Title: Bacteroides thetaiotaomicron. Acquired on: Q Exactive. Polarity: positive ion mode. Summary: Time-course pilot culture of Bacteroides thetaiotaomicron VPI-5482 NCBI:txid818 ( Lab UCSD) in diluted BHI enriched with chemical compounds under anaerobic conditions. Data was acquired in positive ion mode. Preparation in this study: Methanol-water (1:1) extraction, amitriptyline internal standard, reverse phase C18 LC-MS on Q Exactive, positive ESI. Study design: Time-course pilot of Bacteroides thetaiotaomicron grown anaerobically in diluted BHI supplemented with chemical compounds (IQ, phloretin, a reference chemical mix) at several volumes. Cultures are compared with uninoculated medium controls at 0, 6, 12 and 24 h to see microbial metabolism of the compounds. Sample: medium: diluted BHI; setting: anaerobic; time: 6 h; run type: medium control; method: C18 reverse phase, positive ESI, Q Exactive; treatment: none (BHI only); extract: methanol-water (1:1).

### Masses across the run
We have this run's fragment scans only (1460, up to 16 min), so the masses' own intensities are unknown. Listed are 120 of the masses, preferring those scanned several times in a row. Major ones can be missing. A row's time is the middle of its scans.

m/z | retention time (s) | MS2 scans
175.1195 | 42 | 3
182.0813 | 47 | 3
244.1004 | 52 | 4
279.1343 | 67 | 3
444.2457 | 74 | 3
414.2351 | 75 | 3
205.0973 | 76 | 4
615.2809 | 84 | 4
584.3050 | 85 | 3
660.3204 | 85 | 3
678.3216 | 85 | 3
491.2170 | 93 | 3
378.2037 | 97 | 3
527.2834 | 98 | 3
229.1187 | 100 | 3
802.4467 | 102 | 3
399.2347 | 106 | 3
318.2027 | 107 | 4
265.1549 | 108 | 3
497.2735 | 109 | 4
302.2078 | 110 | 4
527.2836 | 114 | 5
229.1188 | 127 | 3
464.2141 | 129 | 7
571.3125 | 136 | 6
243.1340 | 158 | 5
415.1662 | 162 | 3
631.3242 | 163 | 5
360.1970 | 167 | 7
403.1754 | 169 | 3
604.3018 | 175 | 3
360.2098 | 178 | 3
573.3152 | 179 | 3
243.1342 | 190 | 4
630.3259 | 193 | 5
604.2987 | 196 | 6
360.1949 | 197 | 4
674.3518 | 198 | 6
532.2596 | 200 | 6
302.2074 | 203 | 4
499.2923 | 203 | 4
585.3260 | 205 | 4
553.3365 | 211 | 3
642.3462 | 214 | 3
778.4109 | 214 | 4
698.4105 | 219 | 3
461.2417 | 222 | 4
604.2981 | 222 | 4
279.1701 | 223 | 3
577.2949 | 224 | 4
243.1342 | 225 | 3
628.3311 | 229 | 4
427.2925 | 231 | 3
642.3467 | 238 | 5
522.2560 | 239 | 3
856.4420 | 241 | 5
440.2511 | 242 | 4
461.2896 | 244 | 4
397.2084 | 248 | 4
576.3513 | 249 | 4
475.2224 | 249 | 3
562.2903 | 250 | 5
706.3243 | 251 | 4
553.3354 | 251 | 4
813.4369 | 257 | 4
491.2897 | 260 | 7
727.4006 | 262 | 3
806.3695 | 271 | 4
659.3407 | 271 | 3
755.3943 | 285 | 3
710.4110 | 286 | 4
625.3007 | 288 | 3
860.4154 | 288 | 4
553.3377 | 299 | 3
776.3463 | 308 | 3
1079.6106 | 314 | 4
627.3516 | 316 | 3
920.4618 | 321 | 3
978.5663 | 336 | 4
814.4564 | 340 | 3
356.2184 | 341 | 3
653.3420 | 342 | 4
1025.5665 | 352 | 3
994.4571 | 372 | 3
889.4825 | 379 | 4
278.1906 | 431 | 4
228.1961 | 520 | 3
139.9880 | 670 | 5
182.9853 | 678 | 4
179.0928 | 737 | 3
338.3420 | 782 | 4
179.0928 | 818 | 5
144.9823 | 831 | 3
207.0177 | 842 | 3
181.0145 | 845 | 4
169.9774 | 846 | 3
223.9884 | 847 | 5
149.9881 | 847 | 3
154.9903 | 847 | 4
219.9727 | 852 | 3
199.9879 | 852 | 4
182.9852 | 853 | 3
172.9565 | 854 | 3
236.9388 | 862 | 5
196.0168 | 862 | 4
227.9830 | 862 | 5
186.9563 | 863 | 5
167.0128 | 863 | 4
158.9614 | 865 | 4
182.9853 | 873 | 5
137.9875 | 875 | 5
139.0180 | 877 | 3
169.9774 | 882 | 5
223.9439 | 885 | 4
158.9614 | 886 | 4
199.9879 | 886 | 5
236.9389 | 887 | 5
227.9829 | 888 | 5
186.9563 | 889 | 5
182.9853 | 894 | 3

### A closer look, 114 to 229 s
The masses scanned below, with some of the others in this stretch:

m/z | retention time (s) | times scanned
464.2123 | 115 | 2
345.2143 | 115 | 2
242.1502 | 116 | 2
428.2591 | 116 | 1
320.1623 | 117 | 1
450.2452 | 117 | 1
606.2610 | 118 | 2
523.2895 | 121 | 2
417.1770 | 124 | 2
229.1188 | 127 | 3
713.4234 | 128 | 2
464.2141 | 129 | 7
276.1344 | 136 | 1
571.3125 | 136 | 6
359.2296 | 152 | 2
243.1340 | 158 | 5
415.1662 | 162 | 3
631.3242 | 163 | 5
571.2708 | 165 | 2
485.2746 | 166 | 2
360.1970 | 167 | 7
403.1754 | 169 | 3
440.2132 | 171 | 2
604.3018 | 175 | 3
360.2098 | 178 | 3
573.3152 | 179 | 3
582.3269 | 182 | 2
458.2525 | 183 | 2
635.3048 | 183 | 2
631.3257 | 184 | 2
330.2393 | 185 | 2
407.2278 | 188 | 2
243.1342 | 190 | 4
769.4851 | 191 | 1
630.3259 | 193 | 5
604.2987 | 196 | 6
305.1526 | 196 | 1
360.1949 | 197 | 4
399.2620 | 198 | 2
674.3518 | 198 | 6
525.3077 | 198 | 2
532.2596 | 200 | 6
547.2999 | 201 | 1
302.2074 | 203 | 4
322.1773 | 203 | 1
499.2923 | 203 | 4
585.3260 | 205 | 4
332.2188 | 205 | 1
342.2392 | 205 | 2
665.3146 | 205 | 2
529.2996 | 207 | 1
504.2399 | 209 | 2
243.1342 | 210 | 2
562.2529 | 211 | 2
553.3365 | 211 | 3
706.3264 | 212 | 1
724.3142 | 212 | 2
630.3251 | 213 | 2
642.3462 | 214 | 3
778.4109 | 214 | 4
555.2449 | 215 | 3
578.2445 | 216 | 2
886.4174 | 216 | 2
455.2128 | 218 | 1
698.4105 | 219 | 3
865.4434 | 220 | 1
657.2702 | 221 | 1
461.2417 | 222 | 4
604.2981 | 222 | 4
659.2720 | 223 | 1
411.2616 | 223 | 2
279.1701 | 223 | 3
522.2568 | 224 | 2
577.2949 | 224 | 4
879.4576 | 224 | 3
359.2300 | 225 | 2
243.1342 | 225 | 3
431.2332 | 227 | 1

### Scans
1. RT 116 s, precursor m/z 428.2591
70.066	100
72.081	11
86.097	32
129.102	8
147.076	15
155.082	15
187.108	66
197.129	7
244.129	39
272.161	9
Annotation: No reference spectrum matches. No formula scored well. Low-mass fragments fit 155.082 C7H11N2O2+, 147.076 C5H11N2O3+, 129.102 C6H13N2O+, 86.097 C5H12N+, 72.081 C4H10N+, 70.066 C4H8N+. Possible markers: 86.097 (leucine or isoleucine immonium), 70.066 (proline immonium).

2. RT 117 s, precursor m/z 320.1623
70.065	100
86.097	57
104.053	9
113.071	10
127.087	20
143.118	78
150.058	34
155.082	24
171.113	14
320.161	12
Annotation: C16H22N3O4+; most likely C16H21N3O4 as [M+H]+. No structure assigned.
Ranked candidates for C16H21N3O4 [M+H]+:
- Pro-Gly-Phe, O=C(CNC(=O)C1CCCN1)NC(Cc1ccccc1)C(=O)O: 0.14
- Phe-Pro-Gly, NC(Cc1ccccc1)C(=O)N1CCCC1C(=O)NCC(=O)O: 0.08
- Gly-Pro-Phe, NCC(=O)N1CCCC1C(=O)NC(Cc1ccccc1)C(=O)O: 0.06
- other: 0.72
Assigned peaks:
- 320.161 = precursor
- 171.113 = C8H15N2O2+ loss of C8H7NO2
- 155.082 = C7H11N2O2+ loss of C9H11NO2
- 143.118 = C7H15N2O+ loss of C9H7NO3
- 127.087 = C6H11N2O+ loss of C10H11NO3
- 113.071 = C5H9N2O+
- 86.097 = C5H12N+
- 70.065 = C4H8N+

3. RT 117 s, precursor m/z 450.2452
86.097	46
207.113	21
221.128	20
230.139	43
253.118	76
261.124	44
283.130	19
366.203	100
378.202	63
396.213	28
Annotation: Reads as magnesium adduct ion (MgC18H39N4O5Cl+).

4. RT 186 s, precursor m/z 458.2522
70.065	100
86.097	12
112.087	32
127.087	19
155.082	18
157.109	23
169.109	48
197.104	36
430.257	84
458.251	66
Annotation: Best ion formula, uncertain: C22H32N7O4+. Likely class: Carboxylic acids and derivatives.
Ranked candidates for C22H31N7O4 [M+H]+:
- N=C(N)NCCCC1NC(=O)CNC(=O)C2CCCN2C(=O)C(Cc2ccccc2)NC1=O (in silico): 0.08
- N=C(N)NCCCC1NC(=O)C(Cc2ccccc2)NC(=O)C2CCCN2C(=O)CNC1=O (in silico): 0.04
- other: 0.88
Assigned peaks:
- 458.251 = precursor
- 430.257 = C21H32N7O3+ loss of CO
- 197.104 = C8H13N4O2+
- 169.109 = C7H13N4O+
- 157.109 = C6H13N4O+
- 155.082 = C7H11N2O2+
- 127.087 = C6H11N2O+
- 112.087 = C5H10N3+
- 86.097 = C5H12N+
- 70.065 = C4H8N+

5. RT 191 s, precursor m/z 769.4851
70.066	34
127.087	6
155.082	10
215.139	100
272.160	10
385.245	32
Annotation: Best ion formula, uncertain: C36H65N8O10+.
Ranked candidates for C18H32N4O5 [2M+H]+:
- CC(C)CC(N)C(=O)NCC(=O)N1CCCC1C(=O)NC(C(=O)O)C(C)C (in silico): 0.15
- other: 0.85
Assigned peaks:
- 272.160 = C12H22N3O4+
- 215.139 = C10H19N2O3+
- 155.082 = C7H11N2O2+
- 127.087 = C6H11N2O+
- 70.066 = C4H8N+

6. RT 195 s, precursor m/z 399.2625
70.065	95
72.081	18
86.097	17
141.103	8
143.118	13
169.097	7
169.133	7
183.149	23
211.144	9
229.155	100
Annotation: [M+H]+ of C19H34N4O5; a weak lead is CCC(C)C(NC(=O)C1CCCN1C(=O)C(NC(=O)C(C)N)C(C)C)C(=O)O or something close to it.
Ranked candidates for C19H34N4O5 [M+H]+:
- CCC(C)C(NC(=O)C1CCCN1C(=O)C(NC(=O)C(C)N)C(C)C)C(=O)O: 0.36
- CC(C)CC(NC(=O)C1CCCN1C(=O)C(NC(=O)C(C)N)C(C)C)C(=O)O (in silico): 0.03
- other: 0.61
Assigned peaks:
- 229.155 = C11H21N2O3+ loss of C8H14N2O2
- 211.144 = C11H19N2O2+ loss of C8H16N2O3
- 183.149 = C10H19N2O+
- 169.133 = C9H17N2O+
- 169.097 = C8H13N2O2+
- 143.118 = C7H15N2O+
- 141.103 = C7H13N2O+
- 86.097 = C5H12N+
- 72.081 = C4H10N+
- 70.065 = C4H8N+

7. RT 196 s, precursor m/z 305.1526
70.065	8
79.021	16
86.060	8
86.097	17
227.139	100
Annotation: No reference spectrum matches. Ranked ion formulas (unconfirmed): C13H25N2O4S+, score 0.36. Low-mass fragments fit 86.097 C5H12N+, 86.060 C4H8NO+, 70.065 C4H8N+. Possible markers: 86.097 (leucine or isoleucine immonium).

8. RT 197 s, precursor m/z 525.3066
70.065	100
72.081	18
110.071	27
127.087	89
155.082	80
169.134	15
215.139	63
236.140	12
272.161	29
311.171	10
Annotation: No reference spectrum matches. No formula scored well. Low-mass fragments fit 169.134 C9H17N2O+, 155.082 C7H11N2O2+, 127.087 C6H11N2O+, 110.071 C5H8N3+, 72.081 C4H10N+, 70.065 C4H8N+. Possible markers: 110.071 (histidine immonium), 70.065 (proline immonium).

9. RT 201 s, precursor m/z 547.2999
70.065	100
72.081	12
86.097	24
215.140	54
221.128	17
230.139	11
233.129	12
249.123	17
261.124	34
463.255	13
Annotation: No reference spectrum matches. Ranked ion formulas (unconfirmed): C27H44N2NaO8+, score 0.09. Low-mass fragments fit 86.097 C5H12N+, 72.081 C4H10N+, 70.065 C4H8N+. Possible markers: 86.097 (leucine or isoleucine immonium), 70.065 (proline immonium).

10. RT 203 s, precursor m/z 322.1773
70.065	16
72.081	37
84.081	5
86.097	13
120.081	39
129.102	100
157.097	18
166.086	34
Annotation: [M+H]+ of C16H23N3O4; a weak lead is Val-Gly-Phe, CC(C)C(N)C(=O)NCC(=O)NC(Cc1ccccc1)C(=O)O or something close to it. Likely class: Polypeptides.
Assigned peaks:
- 166.086 = C9H12NO2+ loss of C7H12N2O2
- 157.097 = C7H13N2O2+ loss of C9H11NO2
- 129.102 = C6H13N2O+ loss of C10H11NO3
- 120.081 = C8H10N+
- 86.097 = C5H12N+
- 84.081 = C5H10N+
- 72.081 = C4H10N+
- 70.065 = C4H8N+

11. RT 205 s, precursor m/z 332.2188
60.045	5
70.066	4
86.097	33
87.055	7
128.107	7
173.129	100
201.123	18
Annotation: C15H30N3O5+; most likely C15H29N3O5 as [M+H]+. No structure assigned.
Ranked candidates for C15H29N3O5 [M+H]+:
- Ser-Ile-Ile, CCC(C)C(NC(=O)C(NC(=O)C(N)CO)C(C)CC)C(=O)O: 0.16
- Ser-Ile-Leu, CCC(C)C(NC(=O)C(N)CO)C(=O)NC(CC(C)C)C(=O)O: 0.10
- Ser-Leu-Leu, CC(C)CC(NC(=O)C(CC(C)C)NC(=O)C(N)CO)C(=O)O: 0.04
- Ser-Leu-Ile, CCC(C)C(NC(=O)C(CC(C)C)NC(=O)C(N)CO)C(=O)O: 0.04
- other: 0.66
Assigned peaks:
- 201.123 = C9H17N2O3+ loss of C6H13NO2
- 173.129 = C8H17N2O2+ loss of C7H13NO3
- 128.107 = C7H14NO+
- 87.055 = C3H7N2O+
- 86.097 = C5H12N+
- 70.066 = C4H8N+
- 60.045 = C2H6NO+

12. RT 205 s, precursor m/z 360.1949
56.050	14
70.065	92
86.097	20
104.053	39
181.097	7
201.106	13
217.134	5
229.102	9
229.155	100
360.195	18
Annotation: C16H30N3O4S+; most likely C16H29N3O4S as [M+H]+. No structure assigned. Likely class: Carboxylic acids and derivatives.
Ranked candidates for C16H29N3O4S [M+H]+:
- Met-Pro-Leu, CSCCC(N)C(=O)N1CCCC1C(=O)NC(CC(C)C)C(=O)O: 0.20
- Met-Pro-Ile, CCC(C)C(NC(=O)C1CCCN1C(=O)C(N)CCSC)C(=O)O: 0.17
- other: 0.63
Assigned peaks:
- 360.195 = precursor
- 229.155 = C11H21N2O3+ loss of C5H9NOS
- 217.134 = C13H17N2O+
- 201.106 = C9H17N2OS+ loss of C7H13NO3
- 181.097 = C9H13N2O2+ loss of C7H17NO2S
- 104.053 = C4H10NS+
- 86.097 = C5H12N+
- 70.065 = C4H8N+
- 56.050 = C3H6N+

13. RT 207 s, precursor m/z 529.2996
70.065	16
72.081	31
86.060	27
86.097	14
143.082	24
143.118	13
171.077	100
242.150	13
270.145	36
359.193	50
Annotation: C23H41N6O8+; most likely C23H40N6O8 as [M+H]+. No structure assigned. Likely class: Carboxylic acids and derivatives.
Assigned peaks:
- 359.193 = C15H27N4O6+ loss of C8H14N2O2
- 270.145 = C12H20N3O4+
- 242.150 = C11H20N3O3+
- 171.077 = C7H11N2O3+
- 143.118 = C7H15N2O+
- 143.082 = C6H11N2O2+
- 86.097 = C5H12N+
- 86.060 = C4H8NO+
- 72.081 = C4H10N+
- 70.065 = C4H8N+

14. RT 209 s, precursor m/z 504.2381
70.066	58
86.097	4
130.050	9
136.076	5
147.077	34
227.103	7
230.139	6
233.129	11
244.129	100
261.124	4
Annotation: Best ion formula, uncertain: C22H38N3O8S+. Another ion of the same compound would help confirm this.
Assigned peaks:
- 261.124 = C14H17N2O3+
- 244.129 = C10H18N3O4+
- 233.129 = C13H17N2O2+
- 230.139 = C11H20NO4+
- 227.103 = C10H15N2O4+
- 147.077 = C5H11N2O3+
- 136.076 = C8H10NO+
- 130.050 = C5H8NO3+
- 86.097 = C5H12N+
- 70.066 = C4H8N+

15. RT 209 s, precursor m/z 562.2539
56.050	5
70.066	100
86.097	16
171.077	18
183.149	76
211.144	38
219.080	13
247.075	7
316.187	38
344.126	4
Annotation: C23H40N5O9S+; most likely C23H39N5O9S as [M+H]+. No structure assigned.
Ranked candidates for C23H39N5O9S [M+H]+:
- CSCCC(NC(=O)C(N)CC(=O)O)C(=O)N1CCCC1C(=O)NC(CC(C)C)C(=O)NC(CO)C(=O)O (in silico): 0.11
- other: 0.89
Assigned peaks:
- 316.187 = C14H26N3O5+
- 211.144 = C11H19N2O2+
- 183.149 = C10H19N2O+
- 171.077 = C7H11N2O3+
- 86.097 = C5H12N+
- 70.066 = C4H8N+
- 56.050 = C3H6N+

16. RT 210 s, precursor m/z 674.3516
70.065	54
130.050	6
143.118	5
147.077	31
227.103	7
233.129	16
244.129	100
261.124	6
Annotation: [M+H]+ of C32H47N7O9; a weak lead is CC(N)C(=O)NC(C(=O)N1CCCC1C(=O)NC(Cc1ccc(O)cc1)C(=O)N1CCCC1C(=O)NC(CCC(N)=O)C(=O)O)C(C)C or something close to it.
Assigned peaks:
- 261.124 = C14H17N2O3+
- 244.129 = C10H18N3O4+
- 233.129 = C13H17N2O2+
- 227.103 = C10H15N2O4+
- 147.077 = C5H11N2O3+
- 143.118 = C7H15N2O+
- 130.050 = C5H8NO3+
- 70.065 = C4H8N+

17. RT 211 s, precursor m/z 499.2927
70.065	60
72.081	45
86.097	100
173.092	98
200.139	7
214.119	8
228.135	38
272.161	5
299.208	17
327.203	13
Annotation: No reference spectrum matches. Ranked ion formulas (unconfirmed): C27H39N4O5+, score 0.09. Low-mass fragments fit 173.092 C7H13N2O3+, 86.097 C5H12N+, 72.081 C4H10N+, 70.065 C4H8N+. Possible markers: 86.097 (leucine or isoleucine immonium), 70.065 (proline immonium).

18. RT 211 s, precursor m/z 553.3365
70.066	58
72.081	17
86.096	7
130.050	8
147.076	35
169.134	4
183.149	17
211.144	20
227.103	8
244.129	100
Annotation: [M+H]+ of C26H44N6O7; a weak lead is CC(C)CC(N)C(=O)N1CCCC1C(=O)NC(C(=O)N1CCCC1C(=O)NC(CCC(N)=O)C(=O)O)C(C)C or something close to it.
Assigned peaks:
- 244.129 = C10H18N3O4+
- 227.103 = C10H15N2O4+
- 211.144 = C11H19N2O2+
- 183.149 = C10H19N2O+
- 169.134 = C9H17N2O+
- 147.076 = C5H11N2O3+
- 130.050 = C5H8NO3+
- 86.096 = C5H12N+
- 72.081 = C4H10N+
- 70.066 = C4H8N+

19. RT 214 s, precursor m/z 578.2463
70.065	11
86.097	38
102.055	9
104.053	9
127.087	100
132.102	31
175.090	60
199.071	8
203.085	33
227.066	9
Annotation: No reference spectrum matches. No formula scored well. Low-mass fragments fit 132.102 C6H14NO2+, 127.087 C6H11N2O+, 102.055 C4H8NO2+, 86.097 C5H12N+, 70.065 C4H8N+. Possible markers: 86.097 (leucine or isoleucine immonium).

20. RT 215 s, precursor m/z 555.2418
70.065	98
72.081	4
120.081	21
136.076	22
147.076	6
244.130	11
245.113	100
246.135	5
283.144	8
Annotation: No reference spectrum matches. No formula scored well. Low-mass fragments fit 147.076 C5H11N2O3+, 136.076 C8H10NO+, 120.081 C8H10N+, 70.065 C4H8N+. Possible markers: 136.076 (tyrosine immonium), 120.081 (phenylalanine immonium), 70.065 (proline immonium).

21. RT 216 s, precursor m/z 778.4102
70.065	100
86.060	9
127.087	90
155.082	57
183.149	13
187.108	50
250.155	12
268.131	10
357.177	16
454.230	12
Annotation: C35H56N9O11+; most likely C35H55N9O11 as [M+H]+. No structure assigned. Likely class: Polypeptides.
Ranked candidates for C35H55N9O11 [M+H]+:
- CC(C)CC(NC(=O)C1CCCN1C(=O)CN)C(=O)NCC(=O)N1CCCC1C(=O)N1CC(O)CC1C(=O)NCC(=O)N1CCCC1C(=O)NC(C)C(=O)O (in silico): 0.11
- other: 0.89
Assigned peaks:
- 268.131 = C13H14N7+
- 250.155 = C13H20N3O2+
- 187.108 = C8H15N2O3+
- 183.149 = C10H19N2O+
- 155.082 = C7H11N2O2+
- 127.087 = C6H11N2O+
- 86.060 = C4H8NO+
- 70.065 = C4H8N+

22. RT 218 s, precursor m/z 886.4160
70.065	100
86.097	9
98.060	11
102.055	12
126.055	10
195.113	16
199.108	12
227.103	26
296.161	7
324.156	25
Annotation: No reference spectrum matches. No formula scored well. Low-mass fragments fit 126.055 C6H8NO2+, 102.055 C4H8NO2+, 98.060 C5H8NO+, 86.097 C5H12N+, 70.065 C4H8N+. Possible markers: 70.065 (proline immonium).

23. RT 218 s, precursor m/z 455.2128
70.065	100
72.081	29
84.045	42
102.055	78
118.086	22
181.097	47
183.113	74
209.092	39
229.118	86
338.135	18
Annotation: C20H31N4O8+; most likely C20H30N4O8 as [M+H]+. No structure assigned. Likely class: Polypeptides.
Ranked candidates for C20H32N4O9 [M+H-H2O]+:
- CC(C)C(NC(=O)C(CCC(=O)O)NC(=O)C1CCCN1C(=O)C(N)CCC(=O)O)C(=O)O (in silico): 0.10
- other: 0.90
Assigned peaks:
- 338.135 = C15H20N3O6+ loss of C5H11NO2
- 229.118 = C10H17N2O4+
- 209.092 = C10H13N2O3+
- 183.113 = C9H15N2O2+
- 181.097 = C9H13N2O2+
- 118.086 = C5H12NO2+
- 102.055 = C4H8NO2+
- 84.045 = C4H6NO+
- 72.081 = C4H10N+
- 70.065 = C4H8N+

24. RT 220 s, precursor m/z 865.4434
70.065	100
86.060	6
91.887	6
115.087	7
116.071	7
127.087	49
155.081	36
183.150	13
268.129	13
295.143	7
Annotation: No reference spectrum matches. No formula scored well. Low-mass fragments fit 155.081 C7H11N2O2+, 127.087 C6H11N2O+, 115.087 C5H11N2O+, 86.060 C4H8NO+, 70.065 C4H8N+. Possible markers: 70.065 (proline immonium).

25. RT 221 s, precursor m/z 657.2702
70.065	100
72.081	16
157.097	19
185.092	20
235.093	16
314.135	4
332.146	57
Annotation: Best ion formula, uncertain: C27H41N6O13+.
Assigned peaks:
- 332.146 = C13H22N3O7+
- 314.135 = C13H20N3O6+
- 235.093 = C8H15N2O6+
- 185.092 = C8H13N2O3+
- 157.097 = C7H13N2O2+
- 72.081 = C4H10N+
- 70.065 = C4H8N+

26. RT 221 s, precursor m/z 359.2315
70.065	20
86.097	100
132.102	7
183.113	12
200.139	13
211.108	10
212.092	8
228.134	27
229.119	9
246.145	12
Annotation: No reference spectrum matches. No formula scored well. Low-mass fragments fit 132.102 C6H14NO2+, 86.097 C5H12N+, 70.065 C4H8N+. Possible markers: 86.097 (leucine or isoleucine immonium), 70.065 (proline immonium).

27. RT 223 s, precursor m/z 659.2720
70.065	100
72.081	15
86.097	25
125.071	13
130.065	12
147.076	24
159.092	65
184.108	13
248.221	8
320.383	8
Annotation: Best ion formula, uncertain: C27H43N6O11S+. This spectrum alone may not be enough to confirm it.
Assigned peaks:
- 184.108 = C8H14N3O2+
- 159.092 = C10H11N2+
- 147.076 = C5H11N2O3+
- 130.065 = C9H8N+
- 125.071 = C6H9N2O+
- 86.097 = C5H12N+
- 72.081 = C4H10N+
- 70.065 = C4H8N+

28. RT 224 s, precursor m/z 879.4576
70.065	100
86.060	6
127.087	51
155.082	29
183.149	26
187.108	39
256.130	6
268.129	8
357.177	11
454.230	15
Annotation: Best ion formula, uncertain: C39H63N10O13+.
Assigned peaks:
- 357.177 = C15H25N4O6+
- 268.129 = C12H18N3O4+
- 256.130 = C11H18N3O4+
- 187.108 = C8H15N2O3+
- 183.149 = C10H19N2O+
- 155.082 = C7H11N2O2+
- 127.087 = C6H11N2O+
- 86.060 = C4H8NO+
- 70.065 = C4H8N+

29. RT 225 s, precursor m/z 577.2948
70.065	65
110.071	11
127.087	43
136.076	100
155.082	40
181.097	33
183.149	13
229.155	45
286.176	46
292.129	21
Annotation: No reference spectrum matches. Ranked ion formulas (unconfirmed): C22H41N8O10+, score 0.33. Low-mass fragments fit 155.082 C7H11N2O2+, 136.076 C8H10NO+, 127.087 C6H11N2O+, 110.071 C5H8N3+, 70.065 C4H8N+. Possible markers: 136.076 (tyrosine immonium), 70.065 (proline immonium).

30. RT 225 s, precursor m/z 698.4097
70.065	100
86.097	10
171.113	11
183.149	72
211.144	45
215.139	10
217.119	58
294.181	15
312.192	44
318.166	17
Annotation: C32H56N7O10+; most likely C32H55N7O10 as [M+H]+. No structure assigned.
Assigned peaks:
- 318.166 = C13H24N3O6+
- 312.192 = C15H26N3O4+
- 294.181 = C15H24N3O3+
- 217.119 = C9H17N2O4+
- 215.139 = C10H19N2O3+
- 211.144 = C11H19N2O2+
- 183.149 = C10H19N2O+
- 171.113 = C8H15N2O2+
- 86.097 = C5H12N+
- 70.065 = C4H8N+

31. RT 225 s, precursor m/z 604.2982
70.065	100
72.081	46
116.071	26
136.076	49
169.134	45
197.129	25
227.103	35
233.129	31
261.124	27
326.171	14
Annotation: Likely beta-casochemotide-1, CC(C)C(NC(=O)C1CCCN1C(=O)C(N)Cc1ccc(O)cc1)C(=O)NC(CCC(=O)O)C(=O)N1CCCC1C(=O)O or a close isomer (C29H41N5O9, [M+H]+).
Assigned peaks:
- 326.171 = C15H24N3O5+
- 261.124 = C14H17N2O3+
- 233.129 = C13H17N2O2+
- 227.103 = C10H15N2O4+
- 197.129 = C10H17N2O2+
- 169.134 = C9H17N2O+
- 136.076 = C8H10NO+
- 116.071 = C5H10NO2+
- 72.081 = C4H10N+
- 70.065 = C4H8N+

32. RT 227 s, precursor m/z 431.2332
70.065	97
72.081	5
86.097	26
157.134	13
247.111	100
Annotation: C19H35N4O5S+; most likely C19H34N4O5S as [M+H]+. No structure assigned. Likely class: Polypeptides.
Ranked candidates for C19H34N4O5S [M+H]+:
- CCC(C)C(NC(=O)C(C)N)C(=O)N1CCCC1C(=O)NC(CCSC)C(=O)O: 0.26
- CSCCC(NC(=O)C1CCCN1C(=O)C(CC(C)C)NC(=O)C(C)N)C(=O)O: 0.16
- other: 0.58
Assigned peaks:
- 247.111 = C10H19N2O3S+ loss of C9H16N2O2
- 157.134 = C8H17N2O+
- 86.097 = C5H12N+
- 72.081 = C4H10N+
- 70.065 = C4H8N+

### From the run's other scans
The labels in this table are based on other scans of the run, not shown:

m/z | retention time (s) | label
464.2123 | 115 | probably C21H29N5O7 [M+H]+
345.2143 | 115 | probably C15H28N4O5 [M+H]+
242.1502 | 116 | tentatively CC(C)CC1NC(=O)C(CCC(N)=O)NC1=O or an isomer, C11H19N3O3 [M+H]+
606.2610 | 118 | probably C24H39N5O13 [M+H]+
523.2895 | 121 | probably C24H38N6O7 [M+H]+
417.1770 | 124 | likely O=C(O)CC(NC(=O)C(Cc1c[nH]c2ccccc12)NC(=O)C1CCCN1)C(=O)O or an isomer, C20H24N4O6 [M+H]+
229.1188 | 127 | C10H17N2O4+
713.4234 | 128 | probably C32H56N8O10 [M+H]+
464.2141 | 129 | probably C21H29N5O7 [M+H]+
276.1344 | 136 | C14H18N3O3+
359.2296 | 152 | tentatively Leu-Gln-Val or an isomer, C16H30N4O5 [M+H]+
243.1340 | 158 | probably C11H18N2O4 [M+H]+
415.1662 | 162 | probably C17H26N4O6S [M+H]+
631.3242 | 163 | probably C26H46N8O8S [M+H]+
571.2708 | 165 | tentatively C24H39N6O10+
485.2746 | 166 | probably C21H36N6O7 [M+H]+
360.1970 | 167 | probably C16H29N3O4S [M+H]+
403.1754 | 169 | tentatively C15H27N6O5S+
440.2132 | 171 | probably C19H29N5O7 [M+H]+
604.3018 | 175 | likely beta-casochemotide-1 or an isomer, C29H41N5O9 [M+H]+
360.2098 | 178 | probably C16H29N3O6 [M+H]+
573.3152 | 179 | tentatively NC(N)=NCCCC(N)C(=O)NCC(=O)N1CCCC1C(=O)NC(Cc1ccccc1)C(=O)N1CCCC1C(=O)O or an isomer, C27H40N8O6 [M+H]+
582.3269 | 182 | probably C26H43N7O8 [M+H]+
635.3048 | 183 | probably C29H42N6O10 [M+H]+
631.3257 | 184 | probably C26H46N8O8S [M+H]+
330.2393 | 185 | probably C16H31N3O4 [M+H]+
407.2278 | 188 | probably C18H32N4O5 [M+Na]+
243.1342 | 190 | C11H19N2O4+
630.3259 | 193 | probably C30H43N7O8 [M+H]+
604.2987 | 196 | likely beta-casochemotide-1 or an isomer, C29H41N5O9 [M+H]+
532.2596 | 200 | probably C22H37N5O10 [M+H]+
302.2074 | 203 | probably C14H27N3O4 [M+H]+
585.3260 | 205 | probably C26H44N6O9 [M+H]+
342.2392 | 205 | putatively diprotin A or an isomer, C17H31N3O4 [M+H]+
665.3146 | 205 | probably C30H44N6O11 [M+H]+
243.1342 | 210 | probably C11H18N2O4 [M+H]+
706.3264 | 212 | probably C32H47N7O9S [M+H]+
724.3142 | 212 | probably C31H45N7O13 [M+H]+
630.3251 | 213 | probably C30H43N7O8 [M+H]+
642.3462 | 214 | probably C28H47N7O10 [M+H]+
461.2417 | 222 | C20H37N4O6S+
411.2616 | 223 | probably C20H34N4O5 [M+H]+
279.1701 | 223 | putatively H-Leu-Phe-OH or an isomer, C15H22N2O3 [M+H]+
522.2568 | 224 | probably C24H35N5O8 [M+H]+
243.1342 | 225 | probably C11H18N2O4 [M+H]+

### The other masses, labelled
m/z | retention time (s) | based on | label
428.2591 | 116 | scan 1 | no label
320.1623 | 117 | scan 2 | probably C16H21N3O4 [M+H]+
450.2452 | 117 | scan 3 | probably a magnesium adduct ion
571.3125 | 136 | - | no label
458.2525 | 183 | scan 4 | tentatively C22H32N7O4+
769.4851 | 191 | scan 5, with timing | probably [2M+H]+ of the molecule that gives 407.2278 (C18H32N4O5)
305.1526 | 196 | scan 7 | no label
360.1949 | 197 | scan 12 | probably C16H29N3O4S [M+H]+
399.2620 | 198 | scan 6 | tentatively CCC(C)C(NC(=O)C1CCCN1C(=O)C(NC(=O)C(C)N)C(C)C)C(=O)O or an isomer, C19H34N4O5 [M+H]+
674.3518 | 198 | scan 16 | tentatively CC(N)C(=O)NC(C(=O)N1CCCC1C(=O)NC(Cc1ccc(O)cc1)C(=O)N1CCCC1C(=O)NC(CCC(N)=O)C(=O)O)C(C)C or an isomer, C32H47N7O9 [M+H]+
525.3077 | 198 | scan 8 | no label
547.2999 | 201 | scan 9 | no label
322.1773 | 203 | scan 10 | tentatively Val-Gly-Phe or an isomer, C16H23N3O4 [M+H]+
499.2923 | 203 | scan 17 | no label
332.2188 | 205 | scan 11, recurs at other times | probably C15H29N3O5 [M+H]+ (perhaps background, or a peak's tail)
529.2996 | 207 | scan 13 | probably C23H40N6O8 [M+H]+
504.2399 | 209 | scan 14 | tentatively C22H38N3O8S+
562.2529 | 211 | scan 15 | probably C23H39N5O9S [M+H]+
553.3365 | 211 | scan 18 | tentatively CC(C)CC(N)C(=O)N1CCCC1C(=O)NC(C(=O)N1CCCC1C(=O)NC(CCC(N)=O)C(=O)O)C(C)C or an isomer, C26H44N6O7 [M+H]+
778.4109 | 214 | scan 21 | probably C35H55N9O11 [M+H]+
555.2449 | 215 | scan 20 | no label
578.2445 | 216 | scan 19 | no label
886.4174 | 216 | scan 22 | no label
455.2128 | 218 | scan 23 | probably C20H30N4O8 [M+H]+
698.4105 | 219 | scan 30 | probably C32H55N7O10 [M+H]+
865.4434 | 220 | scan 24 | no label
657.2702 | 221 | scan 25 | tentatively C27H41N6O13+
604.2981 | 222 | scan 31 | likely beta-casochemotide-1 or an isomer, C29H41N5O9 [M+H]+
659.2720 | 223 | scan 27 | tentatively C27H43N6O11S+
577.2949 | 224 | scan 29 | no label
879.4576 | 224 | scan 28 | tentatively C39H63N10O13+
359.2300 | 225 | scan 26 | no label
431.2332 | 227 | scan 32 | probably C19H34N4O5S [M+H]+

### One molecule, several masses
- At 188 s, 2 masses probably come from one molecule, C18H32N4O5: 407.2278 [M+Na]+ and 769.4851 [2M+H]+.